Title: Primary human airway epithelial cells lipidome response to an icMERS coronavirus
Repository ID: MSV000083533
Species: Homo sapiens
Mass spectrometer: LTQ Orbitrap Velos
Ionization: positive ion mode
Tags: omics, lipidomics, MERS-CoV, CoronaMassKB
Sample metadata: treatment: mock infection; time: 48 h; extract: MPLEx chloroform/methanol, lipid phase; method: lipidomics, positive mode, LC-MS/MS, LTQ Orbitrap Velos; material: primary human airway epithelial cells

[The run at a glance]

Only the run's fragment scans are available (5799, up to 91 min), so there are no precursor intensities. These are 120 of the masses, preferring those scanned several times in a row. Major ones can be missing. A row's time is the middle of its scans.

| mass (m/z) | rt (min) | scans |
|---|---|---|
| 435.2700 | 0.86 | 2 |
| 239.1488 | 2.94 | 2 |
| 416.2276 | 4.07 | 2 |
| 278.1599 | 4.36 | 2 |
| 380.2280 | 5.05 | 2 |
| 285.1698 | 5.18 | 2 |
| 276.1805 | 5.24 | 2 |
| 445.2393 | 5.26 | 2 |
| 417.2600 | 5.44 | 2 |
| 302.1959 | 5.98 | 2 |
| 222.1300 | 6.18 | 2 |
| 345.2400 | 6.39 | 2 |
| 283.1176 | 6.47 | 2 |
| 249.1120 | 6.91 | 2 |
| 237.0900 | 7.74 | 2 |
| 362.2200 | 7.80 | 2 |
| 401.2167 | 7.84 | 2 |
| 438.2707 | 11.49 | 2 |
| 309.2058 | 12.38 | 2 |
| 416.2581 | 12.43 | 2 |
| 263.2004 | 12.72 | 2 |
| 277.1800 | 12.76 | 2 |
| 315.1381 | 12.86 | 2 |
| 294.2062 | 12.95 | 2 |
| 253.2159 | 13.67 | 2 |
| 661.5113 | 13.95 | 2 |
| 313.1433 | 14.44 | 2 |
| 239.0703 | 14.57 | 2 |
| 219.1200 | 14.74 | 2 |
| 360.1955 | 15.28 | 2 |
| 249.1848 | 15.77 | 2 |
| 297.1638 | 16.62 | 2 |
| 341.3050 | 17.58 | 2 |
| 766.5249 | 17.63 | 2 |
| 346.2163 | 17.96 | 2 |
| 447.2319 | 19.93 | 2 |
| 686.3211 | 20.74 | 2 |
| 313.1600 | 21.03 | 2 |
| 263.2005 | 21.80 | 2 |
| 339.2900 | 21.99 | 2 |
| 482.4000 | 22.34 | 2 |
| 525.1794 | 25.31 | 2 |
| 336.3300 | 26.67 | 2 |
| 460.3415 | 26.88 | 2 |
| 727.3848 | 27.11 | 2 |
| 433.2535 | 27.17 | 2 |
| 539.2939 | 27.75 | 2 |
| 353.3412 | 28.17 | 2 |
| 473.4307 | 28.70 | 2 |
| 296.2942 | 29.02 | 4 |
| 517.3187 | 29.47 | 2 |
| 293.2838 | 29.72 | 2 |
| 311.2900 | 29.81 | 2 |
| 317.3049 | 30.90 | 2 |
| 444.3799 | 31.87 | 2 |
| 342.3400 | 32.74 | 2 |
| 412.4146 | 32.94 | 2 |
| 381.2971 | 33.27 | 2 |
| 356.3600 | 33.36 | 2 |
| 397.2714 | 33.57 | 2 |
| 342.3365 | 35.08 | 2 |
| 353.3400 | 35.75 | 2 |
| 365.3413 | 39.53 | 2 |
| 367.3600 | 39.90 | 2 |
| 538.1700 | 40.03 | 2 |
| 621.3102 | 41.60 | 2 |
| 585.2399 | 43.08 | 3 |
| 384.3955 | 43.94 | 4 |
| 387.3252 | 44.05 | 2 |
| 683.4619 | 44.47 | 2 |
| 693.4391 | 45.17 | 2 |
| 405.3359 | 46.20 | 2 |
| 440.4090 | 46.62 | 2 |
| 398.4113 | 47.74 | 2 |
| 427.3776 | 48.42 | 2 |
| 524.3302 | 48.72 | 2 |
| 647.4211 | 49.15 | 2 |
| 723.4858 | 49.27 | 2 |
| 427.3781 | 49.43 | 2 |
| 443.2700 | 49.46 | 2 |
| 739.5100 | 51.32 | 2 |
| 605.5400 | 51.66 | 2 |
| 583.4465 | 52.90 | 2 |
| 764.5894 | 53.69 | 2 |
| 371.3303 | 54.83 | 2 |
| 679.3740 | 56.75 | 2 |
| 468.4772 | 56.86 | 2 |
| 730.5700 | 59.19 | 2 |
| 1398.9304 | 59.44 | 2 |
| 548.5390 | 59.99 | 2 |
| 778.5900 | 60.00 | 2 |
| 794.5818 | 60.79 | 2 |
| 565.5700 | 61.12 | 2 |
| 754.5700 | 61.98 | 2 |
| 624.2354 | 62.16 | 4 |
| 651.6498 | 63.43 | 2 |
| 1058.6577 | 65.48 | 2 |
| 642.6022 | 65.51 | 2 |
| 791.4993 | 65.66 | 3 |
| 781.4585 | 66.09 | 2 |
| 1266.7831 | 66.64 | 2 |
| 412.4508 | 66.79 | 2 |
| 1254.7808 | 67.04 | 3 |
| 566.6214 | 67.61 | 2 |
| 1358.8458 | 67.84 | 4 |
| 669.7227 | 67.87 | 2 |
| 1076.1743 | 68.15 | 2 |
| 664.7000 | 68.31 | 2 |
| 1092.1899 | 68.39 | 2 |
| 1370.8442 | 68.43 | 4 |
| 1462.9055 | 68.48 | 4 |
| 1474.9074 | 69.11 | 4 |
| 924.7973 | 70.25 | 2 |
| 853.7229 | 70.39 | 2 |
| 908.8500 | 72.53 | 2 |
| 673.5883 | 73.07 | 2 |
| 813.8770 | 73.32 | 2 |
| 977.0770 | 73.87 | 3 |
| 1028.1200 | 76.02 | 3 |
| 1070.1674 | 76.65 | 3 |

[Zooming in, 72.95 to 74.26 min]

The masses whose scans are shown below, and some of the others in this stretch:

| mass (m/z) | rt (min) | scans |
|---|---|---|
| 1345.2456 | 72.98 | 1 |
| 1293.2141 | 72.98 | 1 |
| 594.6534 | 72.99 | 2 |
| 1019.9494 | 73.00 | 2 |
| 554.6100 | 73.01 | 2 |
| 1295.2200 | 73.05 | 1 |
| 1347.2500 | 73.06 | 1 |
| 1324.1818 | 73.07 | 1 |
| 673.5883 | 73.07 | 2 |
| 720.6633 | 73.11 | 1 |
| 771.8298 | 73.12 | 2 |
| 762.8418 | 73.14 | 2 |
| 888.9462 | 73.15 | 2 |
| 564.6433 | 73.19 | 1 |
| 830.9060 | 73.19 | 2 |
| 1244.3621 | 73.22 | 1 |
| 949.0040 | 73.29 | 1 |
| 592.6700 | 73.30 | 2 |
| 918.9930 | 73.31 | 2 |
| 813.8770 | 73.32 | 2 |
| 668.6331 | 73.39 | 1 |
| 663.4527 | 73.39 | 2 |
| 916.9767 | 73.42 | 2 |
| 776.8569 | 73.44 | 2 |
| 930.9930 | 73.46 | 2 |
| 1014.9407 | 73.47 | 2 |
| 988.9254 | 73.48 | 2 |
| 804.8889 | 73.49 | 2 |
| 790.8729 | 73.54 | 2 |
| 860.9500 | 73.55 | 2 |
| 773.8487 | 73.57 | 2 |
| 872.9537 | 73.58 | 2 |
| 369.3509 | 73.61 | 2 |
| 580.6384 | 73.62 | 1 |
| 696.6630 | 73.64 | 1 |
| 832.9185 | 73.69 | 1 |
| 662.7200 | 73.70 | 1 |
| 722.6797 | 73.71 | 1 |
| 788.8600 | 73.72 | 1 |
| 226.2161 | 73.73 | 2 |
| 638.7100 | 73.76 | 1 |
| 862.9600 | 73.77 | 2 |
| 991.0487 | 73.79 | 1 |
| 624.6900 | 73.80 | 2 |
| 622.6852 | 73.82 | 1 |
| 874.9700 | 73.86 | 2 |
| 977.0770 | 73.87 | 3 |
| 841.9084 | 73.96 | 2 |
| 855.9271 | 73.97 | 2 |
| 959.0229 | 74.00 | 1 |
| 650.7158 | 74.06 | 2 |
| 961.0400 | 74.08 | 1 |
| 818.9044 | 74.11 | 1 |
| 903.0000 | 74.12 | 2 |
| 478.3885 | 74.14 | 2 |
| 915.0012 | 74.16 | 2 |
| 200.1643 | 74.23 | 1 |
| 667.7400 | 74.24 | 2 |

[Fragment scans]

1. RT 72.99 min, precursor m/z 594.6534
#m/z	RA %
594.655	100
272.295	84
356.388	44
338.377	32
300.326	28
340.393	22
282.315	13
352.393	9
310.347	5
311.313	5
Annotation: The ion is C40H84NO+. Likely class: Organonitrogen compounds.
Peak assignments:
- 272.295 C17H38NO+
- 282.315 C19H40N+
- 300.326 C19H42NO+
- 310.347 C21H44N+
- 338.377 C23H48N+
- 340.393 C23H50N+
- 352.393 C24H50N+
- 356.388 C23H50NO+
- 594.655 precursor

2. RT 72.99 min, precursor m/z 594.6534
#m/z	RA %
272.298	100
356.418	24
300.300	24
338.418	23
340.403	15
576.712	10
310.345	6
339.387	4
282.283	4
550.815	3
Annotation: The ion is C40H84NO+. This scan alone may not settle the call. Some main peaks are unassigned, so the spectrum may be mixed.

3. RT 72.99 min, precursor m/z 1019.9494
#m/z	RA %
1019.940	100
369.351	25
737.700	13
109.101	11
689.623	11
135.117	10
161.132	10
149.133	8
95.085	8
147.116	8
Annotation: Fragments with one fitting formula: 161.132 C12H17+, 149.133 C11H17+, 147.116 C11H15+, 135.117 C10H15+, 109.101 C8H13+, 95.085 C7H11+. Formula: undetermined. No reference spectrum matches.

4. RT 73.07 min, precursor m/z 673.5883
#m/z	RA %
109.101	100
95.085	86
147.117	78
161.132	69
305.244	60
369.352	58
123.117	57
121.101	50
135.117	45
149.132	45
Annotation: Likely the lipid CE 20:4 (C47H76O2, [M+H]+).
Peak assignments:
- 95.085 C7H11+
- 109.101 C8H13+
- 121.101 C9H13+
- 123.117 C9H15+
- 135.117 C10H15+
- 147.117 C11H15+
- 149.132 C11H17+
- 161.132 C12H17+
- 369.352 C27H45+

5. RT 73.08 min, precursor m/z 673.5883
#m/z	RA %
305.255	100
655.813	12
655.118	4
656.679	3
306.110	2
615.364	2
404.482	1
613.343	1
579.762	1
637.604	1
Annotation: The ion is C47H77O2+. This scan alone may not settle the call. Some main peaks are unassigned, so the spectrum may be mixed.

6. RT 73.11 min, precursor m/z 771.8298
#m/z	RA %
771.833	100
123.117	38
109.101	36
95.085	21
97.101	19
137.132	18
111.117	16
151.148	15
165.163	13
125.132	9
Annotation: Fragments with one fitting formula: 165.163 C12H21+, 151.148 C11H19+, 137.132 C10H17+, 125.132 C9H17+, 123.117 C9H15+, 111.117 C8H15+, 109.101 C8H13+, 97.101 C7H13+, 95.085 C7H11+. Formula: undetermined. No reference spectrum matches.

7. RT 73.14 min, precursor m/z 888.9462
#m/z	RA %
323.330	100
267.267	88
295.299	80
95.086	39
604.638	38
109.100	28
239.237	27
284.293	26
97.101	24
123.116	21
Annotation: Fragments with one fitting formula: 123.116 C9H15+, 109.100 C8H13+, 97.101 C7H13+, 95.086 C7H11+. Formula: undetermined. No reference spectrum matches.

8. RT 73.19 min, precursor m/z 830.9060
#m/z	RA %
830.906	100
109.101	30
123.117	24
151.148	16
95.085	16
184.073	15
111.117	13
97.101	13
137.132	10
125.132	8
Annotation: Fragments with one fitting formula: 151.148 C11H19+, 137.132 C10H17+, 125.132 C9H17+, 123.117 C9H15+, 111.117 C8H15+, 109.101 C8H13+, 97.101 C7H13+, 95.085 C7H11+. Formula: undetermined. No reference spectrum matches.

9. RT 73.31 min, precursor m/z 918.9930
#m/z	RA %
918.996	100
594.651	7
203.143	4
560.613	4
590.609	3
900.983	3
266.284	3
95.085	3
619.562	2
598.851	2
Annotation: Mass differences fit H2O to 900.983. Fragments with one fitting formula: 95.085 C7H11+. Formula: undetermined. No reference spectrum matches.

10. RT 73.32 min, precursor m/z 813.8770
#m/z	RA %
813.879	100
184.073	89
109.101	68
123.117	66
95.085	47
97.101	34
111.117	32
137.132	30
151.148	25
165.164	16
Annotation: Fragments with one fitting formula: 165.164 C12H21+, 151.148 C11H19+, 137.132 C10H17+, 123.117 C9H15+, 111.117 C8H15+, 109.101 C8H13+, 97.101 C7H13+, 95.085 C7H11+. Formula: undetermined. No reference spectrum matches.

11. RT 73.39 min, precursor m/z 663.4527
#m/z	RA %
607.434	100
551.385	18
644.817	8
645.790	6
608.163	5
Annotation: The ion is C42H64O4P+. This scan alone may not settle the call.

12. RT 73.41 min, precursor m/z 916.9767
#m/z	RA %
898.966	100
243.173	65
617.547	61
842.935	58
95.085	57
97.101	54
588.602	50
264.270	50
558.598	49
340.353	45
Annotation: Best ion formula, uncertain: C62H126NO2+.

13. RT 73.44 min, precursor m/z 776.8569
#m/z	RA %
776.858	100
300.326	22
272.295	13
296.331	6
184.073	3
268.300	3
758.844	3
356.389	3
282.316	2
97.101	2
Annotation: Mass differences fit H2O to 758.844. Fragments with one fitting formula: 97.101 C7H13+. Formula: undetermined. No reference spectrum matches.

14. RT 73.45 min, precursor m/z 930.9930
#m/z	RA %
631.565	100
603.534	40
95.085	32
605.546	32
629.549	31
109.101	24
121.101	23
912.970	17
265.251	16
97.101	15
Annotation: Fragments with one fitting formula: 121.101 C9H13+, 109.101 C8H13+, 97.101 C7H13+, 95.085 C7H11+. Formula: undetermined. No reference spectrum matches.

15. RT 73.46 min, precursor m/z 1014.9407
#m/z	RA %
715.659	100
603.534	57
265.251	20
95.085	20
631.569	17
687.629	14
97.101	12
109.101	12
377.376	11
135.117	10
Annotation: triacylglycerol; TG 62:3; C65H120O6; [M+NH4]+. Only the total of carbons and double bonds is known.
Peak assignments:
- 95.085 C7H11+
- 97.101 C7H13+
- 109.101 C8H13+
- 135.117 C10H15+
- 265.251 C18H33O+
- 377.376 C26H49O+
- 603.534 C39H71O4+
- 687.629 C45H83O4+
- 715.659 C47H87O4+

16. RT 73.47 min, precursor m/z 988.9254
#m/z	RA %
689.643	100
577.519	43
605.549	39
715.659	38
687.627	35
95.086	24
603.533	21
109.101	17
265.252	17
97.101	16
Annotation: triacylglycerol; TG 60:2; C63H118O6; [M+NH4]+.
Peak assignments:
- 95.086 C7H11+
- 97.101 C7H13+
- 109.101 C8H13+
- 265.252 C18H33O+
- 577.519 C37H69O4+
- 603.533 C39H71O4+
- 605.549 C39H73O4+
- 687.627 C45H83O4+
- 689.643 C45H85O4+
- 715.659 C47H87O4+

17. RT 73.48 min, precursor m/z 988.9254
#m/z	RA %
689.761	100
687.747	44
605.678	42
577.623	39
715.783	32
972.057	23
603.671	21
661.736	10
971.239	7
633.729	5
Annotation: Best ion formula, uncertain: C63H122NO6+.

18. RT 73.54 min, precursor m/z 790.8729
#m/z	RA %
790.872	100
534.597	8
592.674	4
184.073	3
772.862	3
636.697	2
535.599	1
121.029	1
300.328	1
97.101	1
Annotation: Mass differences fit H2O to 772.862. Fragments with one fitting formula: 97.101 C7H13+. Formula: undetermined. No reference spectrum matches.

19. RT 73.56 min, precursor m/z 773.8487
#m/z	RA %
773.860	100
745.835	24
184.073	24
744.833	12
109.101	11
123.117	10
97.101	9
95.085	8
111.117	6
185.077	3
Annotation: Fragments with one fitting formula: 123.117 C9H15+, 111.117 C8H15+, 109.101 C8H13+, 97.101 C7H13+, 95.085 C7H11+. Formula: undetermined. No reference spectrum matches.

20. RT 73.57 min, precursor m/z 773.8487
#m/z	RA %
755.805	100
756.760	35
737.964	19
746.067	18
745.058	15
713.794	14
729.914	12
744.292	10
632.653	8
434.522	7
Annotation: Best ion formula, uncertain: C54H109O+. This ion alone may not settle the call.

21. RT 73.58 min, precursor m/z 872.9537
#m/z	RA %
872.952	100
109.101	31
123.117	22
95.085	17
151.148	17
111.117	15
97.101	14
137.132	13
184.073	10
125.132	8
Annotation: Fragments with one fitting formula: 151.148 C11H19+, 137.132 C10H17+, 125.132 C9H17+, 123.117 C9H15+, 111.117 C8H15+, 109.101 C8H13+, 97.101 C7H13+, 95.085 C7H11+. Formula: undetermined. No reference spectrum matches.

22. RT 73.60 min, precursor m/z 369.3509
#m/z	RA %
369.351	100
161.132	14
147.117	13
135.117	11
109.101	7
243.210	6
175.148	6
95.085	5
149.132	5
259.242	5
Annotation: The ion is C27H45+. Likely class: Steroids and steroid derivatives.
Peak assignments:
- 95.085 C7H11+
- 109.101 C8H13+
- 135.117 C10H15+
- 147.117 C11H15+
- 149.132 C11H17+
- 161.132 C12H17+
- 175.148 C13H19+
- 243.210 C18H27+
- 259.242 C19H31+
- 369.351 precursor

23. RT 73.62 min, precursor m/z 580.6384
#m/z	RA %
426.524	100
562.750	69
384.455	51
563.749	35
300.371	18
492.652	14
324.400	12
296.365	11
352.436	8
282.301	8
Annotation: Likely inorganic or metal-containing ion. This scan alone may not settle the call.

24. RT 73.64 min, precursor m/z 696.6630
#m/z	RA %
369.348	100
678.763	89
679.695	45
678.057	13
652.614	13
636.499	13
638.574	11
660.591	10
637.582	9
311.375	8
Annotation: Level 3: CE 20:1 | C47H82O2 | [M+NH4]+. Double-bond position and branching are not determined.
Peak assignments:
- 652.614 C45H80O2+•

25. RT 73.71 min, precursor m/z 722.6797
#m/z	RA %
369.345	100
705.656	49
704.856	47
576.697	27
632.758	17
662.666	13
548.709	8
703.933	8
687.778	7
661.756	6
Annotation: Best ion formula, uncertain: C49H88NO2+. Some main peaks are unassigned, so the spectrum may be mixed.

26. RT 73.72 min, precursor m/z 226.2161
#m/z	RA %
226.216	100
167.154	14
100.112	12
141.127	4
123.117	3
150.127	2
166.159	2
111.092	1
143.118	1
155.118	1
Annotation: Best ion formula, uncertain: C14H28NO+. This spectrum alone may not be enough to confirm it.
Peak assignments:
- 100.112 C6H14N+
- 123.117 C9H15+
- 141.127 C9H17O+ (C5H11N lost)
- 166.159 C11H20N+ (C3H8O lost)
- 226.216 precursor

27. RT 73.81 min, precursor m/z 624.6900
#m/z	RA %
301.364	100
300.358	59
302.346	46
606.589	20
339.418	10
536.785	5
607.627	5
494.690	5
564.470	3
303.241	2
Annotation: Best ion formula, uncertain: C42H88NO+. What was isolated is the M+2 isotope of that ion.

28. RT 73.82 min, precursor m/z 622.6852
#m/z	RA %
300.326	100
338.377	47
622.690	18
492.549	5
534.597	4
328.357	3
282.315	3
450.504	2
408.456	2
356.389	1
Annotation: The ion is C42H88NO+. Likely class: Organonitrogen compounds.
Peak assignments:
- 300.326 C19H42NO+
- 338.377 C23H48N+
- 492.549 C34H70N+
- 622.690 precursor

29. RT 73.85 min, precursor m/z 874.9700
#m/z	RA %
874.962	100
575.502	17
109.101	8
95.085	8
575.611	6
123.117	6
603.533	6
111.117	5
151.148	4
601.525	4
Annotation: Fragments with one fitting formula: 151.148 C11H19+, 123.117 C9H15+, 111.117 C8H15+, 109.101 C8H13+, 95.085 C7H11+. Formula: undetermined. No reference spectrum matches.

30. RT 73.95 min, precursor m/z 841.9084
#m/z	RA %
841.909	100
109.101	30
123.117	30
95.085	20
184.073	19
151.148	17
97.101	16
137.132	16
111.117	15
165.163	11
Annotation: Fragments with one fitting formula: 165.163 C12H21+, 151.148 C11H19+, 137.132 C10H17+, 123.117 C9H15+, 111.117 C8H15+, 109.101 C8H13+, 97.101 C7H13+, 95.085 C7H11+. Formula: undetermined. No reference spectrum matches.

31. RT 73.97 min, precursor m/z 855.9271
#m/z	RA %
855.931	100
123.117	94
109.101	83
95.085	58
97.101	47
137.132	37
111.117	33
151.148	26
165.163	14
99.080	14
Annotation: Fragments with one fitting formula: 165.163 C12H21+, 151.148 C11H19+, 137.132 C10H17+, 123.117 C9H15+, 111.117 C8H15+, 109.101 C8H13+, 99.080 C6H11O+, 97.101 C7H13+, 95.085 C7H11+. Formula: undetermined. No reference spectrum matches.

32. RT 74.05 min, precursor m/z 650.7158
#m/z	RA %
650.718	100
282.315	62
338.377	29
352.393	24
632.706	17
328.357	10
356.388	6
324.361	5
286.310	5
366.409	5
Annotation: C44H92NO+; most likely C44H91NO as [M+H]+. No structure assigned.
Peak assignments:
- 282.315 C19H40N+
- 286.310 C18H40NO+
- 324.361 C22H46N+
- 328.357 C21H46NO+
- 338.377 C23H48N+
- 352.393 C24H50N+
- 356.388 C23H50NO+
- 366.409 C25H52N+
- 632.706 C44H90N+ (H2O lost)
- 650.718 precursor

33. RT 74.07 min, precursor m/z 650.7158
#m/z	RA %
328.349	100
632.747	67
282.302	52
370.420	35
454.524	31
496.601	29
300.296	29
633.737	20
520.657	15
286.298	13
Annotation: The ion is C44H92NO+. This scan alone may not settle the call.

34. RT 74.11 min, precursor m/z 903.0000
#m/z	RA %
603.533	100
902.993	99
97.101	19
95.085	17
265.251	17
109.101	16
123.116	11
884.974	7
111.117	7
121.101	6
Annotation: Fragments with one fitting formula: 123.116 C9H15+, 121.101 C9H13+, 111.117 C8H15+, 109.101 C8H13+, 97.101 C7H13+, 95.085 C7H11+. Formula: undetermined. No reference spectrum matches.

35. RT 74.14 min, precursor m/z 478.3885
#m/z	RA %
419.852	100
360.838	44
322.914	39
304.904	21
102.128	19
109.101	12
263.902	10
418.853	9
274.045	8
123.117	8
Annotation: Fragments with one fitting formula: 123.117 C9H15+, 109.101 C8H13+, 102.128 C6H16N+. Formula: undetermined. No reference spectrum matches.

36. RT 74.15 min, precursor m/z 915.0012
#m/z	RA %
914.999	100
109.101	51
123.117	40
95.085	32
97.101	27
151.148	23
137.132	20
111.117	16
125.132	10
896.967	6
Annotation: Fragments with one fitting formula: 151.148 C11H19+, 137.132 C10H17+, 125.132 C9H17+, 123.117 C9H15+, 111.117 C8H15+, 109.101 C8H13+, 97.101 C7H13+, 95.085 C7H11+. Formula: undetermined. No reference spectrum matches.

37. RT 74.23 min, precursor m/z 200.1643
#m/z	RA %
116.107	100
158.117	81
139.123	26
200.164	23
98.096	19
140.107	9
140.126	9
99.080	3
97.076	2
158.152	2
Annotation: C11H22NO2+; most likely C11H21NO2 as [M+H]+. No structure assigned.
Peak assignments:
- 98.096 C6H12N+
- 116.107 C6H14NO+ (C5H8O lost)
- 140.107 C8H14NO+ (C3H8O lost)
- 158.117 C8H16NO2+ (C3H6 lost)
- 200.164 precursor

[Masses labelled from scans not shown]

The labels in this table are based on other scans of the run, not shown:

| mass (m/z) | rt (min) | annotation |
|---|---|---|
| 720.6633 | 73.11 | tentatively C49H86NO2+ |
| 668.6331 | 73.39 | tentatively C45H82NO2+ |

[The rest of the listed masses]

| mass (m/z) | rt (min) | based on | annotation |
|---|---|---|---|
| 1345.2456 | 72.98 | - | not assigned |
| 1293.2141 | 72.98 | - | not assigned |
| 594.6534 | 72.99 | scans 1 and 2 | C40H84NO+ |
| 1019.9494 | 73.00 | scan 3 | not assigned |
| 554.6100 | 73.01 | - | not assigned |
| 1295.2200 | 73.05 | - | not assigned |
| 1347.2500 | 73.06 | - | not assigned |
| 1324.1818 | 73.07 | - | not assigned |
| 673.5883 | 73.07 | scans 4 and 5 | likely CE 20:4, C47H76O2 [M+H]+ |
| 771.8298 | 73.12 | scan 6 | not assigned |
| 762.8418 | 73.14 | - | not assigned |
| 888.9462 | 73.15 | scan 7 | not assigned |
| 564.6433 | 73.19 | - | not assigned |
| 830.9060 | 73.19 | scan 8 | not assigned |
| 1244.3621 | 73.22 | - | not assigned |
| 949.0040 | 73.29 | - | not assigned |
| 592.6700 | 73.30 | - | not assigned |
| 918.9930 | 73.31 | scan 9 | not assigned |
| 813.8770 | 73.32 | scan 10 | not assigned |
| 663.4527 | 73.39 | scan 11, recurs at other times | probably C42H64O4P+ (perhaps background, or a peak's tail) |
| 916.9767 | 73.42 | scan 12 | tentatively C62H126NO2+ |
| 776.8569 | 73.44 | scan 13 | not assigned |
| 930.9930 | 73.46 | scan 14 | not assigned |
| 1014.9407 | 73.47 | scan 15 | TG 62:3, C65H120O6 [M+NH4]+ |
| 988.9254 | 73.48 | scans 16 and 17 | TG 60:2, C63H118O6 [M+NH4]+ |
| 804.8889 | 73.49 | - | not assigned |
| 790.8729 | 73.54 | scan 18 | not assigned |
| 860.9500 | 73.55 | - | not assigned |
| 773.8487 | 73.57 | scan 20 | tentatively C54H109O+ |
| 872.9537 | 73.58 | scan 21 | not assigned |
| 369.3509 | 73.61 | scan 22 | C27H45+ |
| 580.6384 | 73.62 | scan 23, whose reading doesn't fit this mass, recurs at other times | not assigned (perhaps background, or a peak's tail) |
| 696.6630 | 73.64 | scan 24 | CE 20:1, C47H82O2 [M+NH4]+ |
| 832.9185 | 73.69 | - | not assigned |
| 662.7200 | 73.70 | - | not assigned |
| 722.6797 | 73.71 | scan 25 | tentatively C49H88NO2+ (the spectrum may be mixed) |
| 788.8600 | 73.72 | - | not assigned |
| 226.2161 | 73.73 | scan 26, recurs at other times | tentatively C14H28NO+ (perhaps background, or a peak's tail) |
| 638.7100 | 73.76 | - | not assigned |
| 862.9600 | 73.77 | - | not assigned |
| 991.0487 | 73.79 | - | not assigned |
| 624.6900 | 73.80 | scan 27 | perhaps an isotope peak of C42H88NO+ |
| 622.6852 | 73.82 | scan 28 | C42H88NO+ |
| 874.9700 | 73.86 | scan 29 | not assigned |
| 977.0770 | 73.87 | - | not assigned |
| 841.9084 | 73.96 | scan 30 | not assigned |
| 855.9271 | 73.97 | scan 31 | not assigned |
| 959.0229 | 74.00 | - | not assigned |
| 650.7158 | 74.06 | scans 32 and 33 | probably C44H91NO [M+H]+ |
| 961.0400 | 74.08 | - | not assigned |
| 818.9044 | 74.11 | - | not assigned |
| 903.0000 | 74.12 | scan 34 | not assigned |
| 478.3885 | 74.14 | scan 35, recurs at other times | not assigned (perhaps background, or a peak's tail) |
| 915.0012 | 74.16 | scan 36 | not assigned |
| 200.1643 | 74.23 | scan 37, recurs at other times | probably C11H21NO2 [M+H]+ (perhaps background, or a peak's tail) |
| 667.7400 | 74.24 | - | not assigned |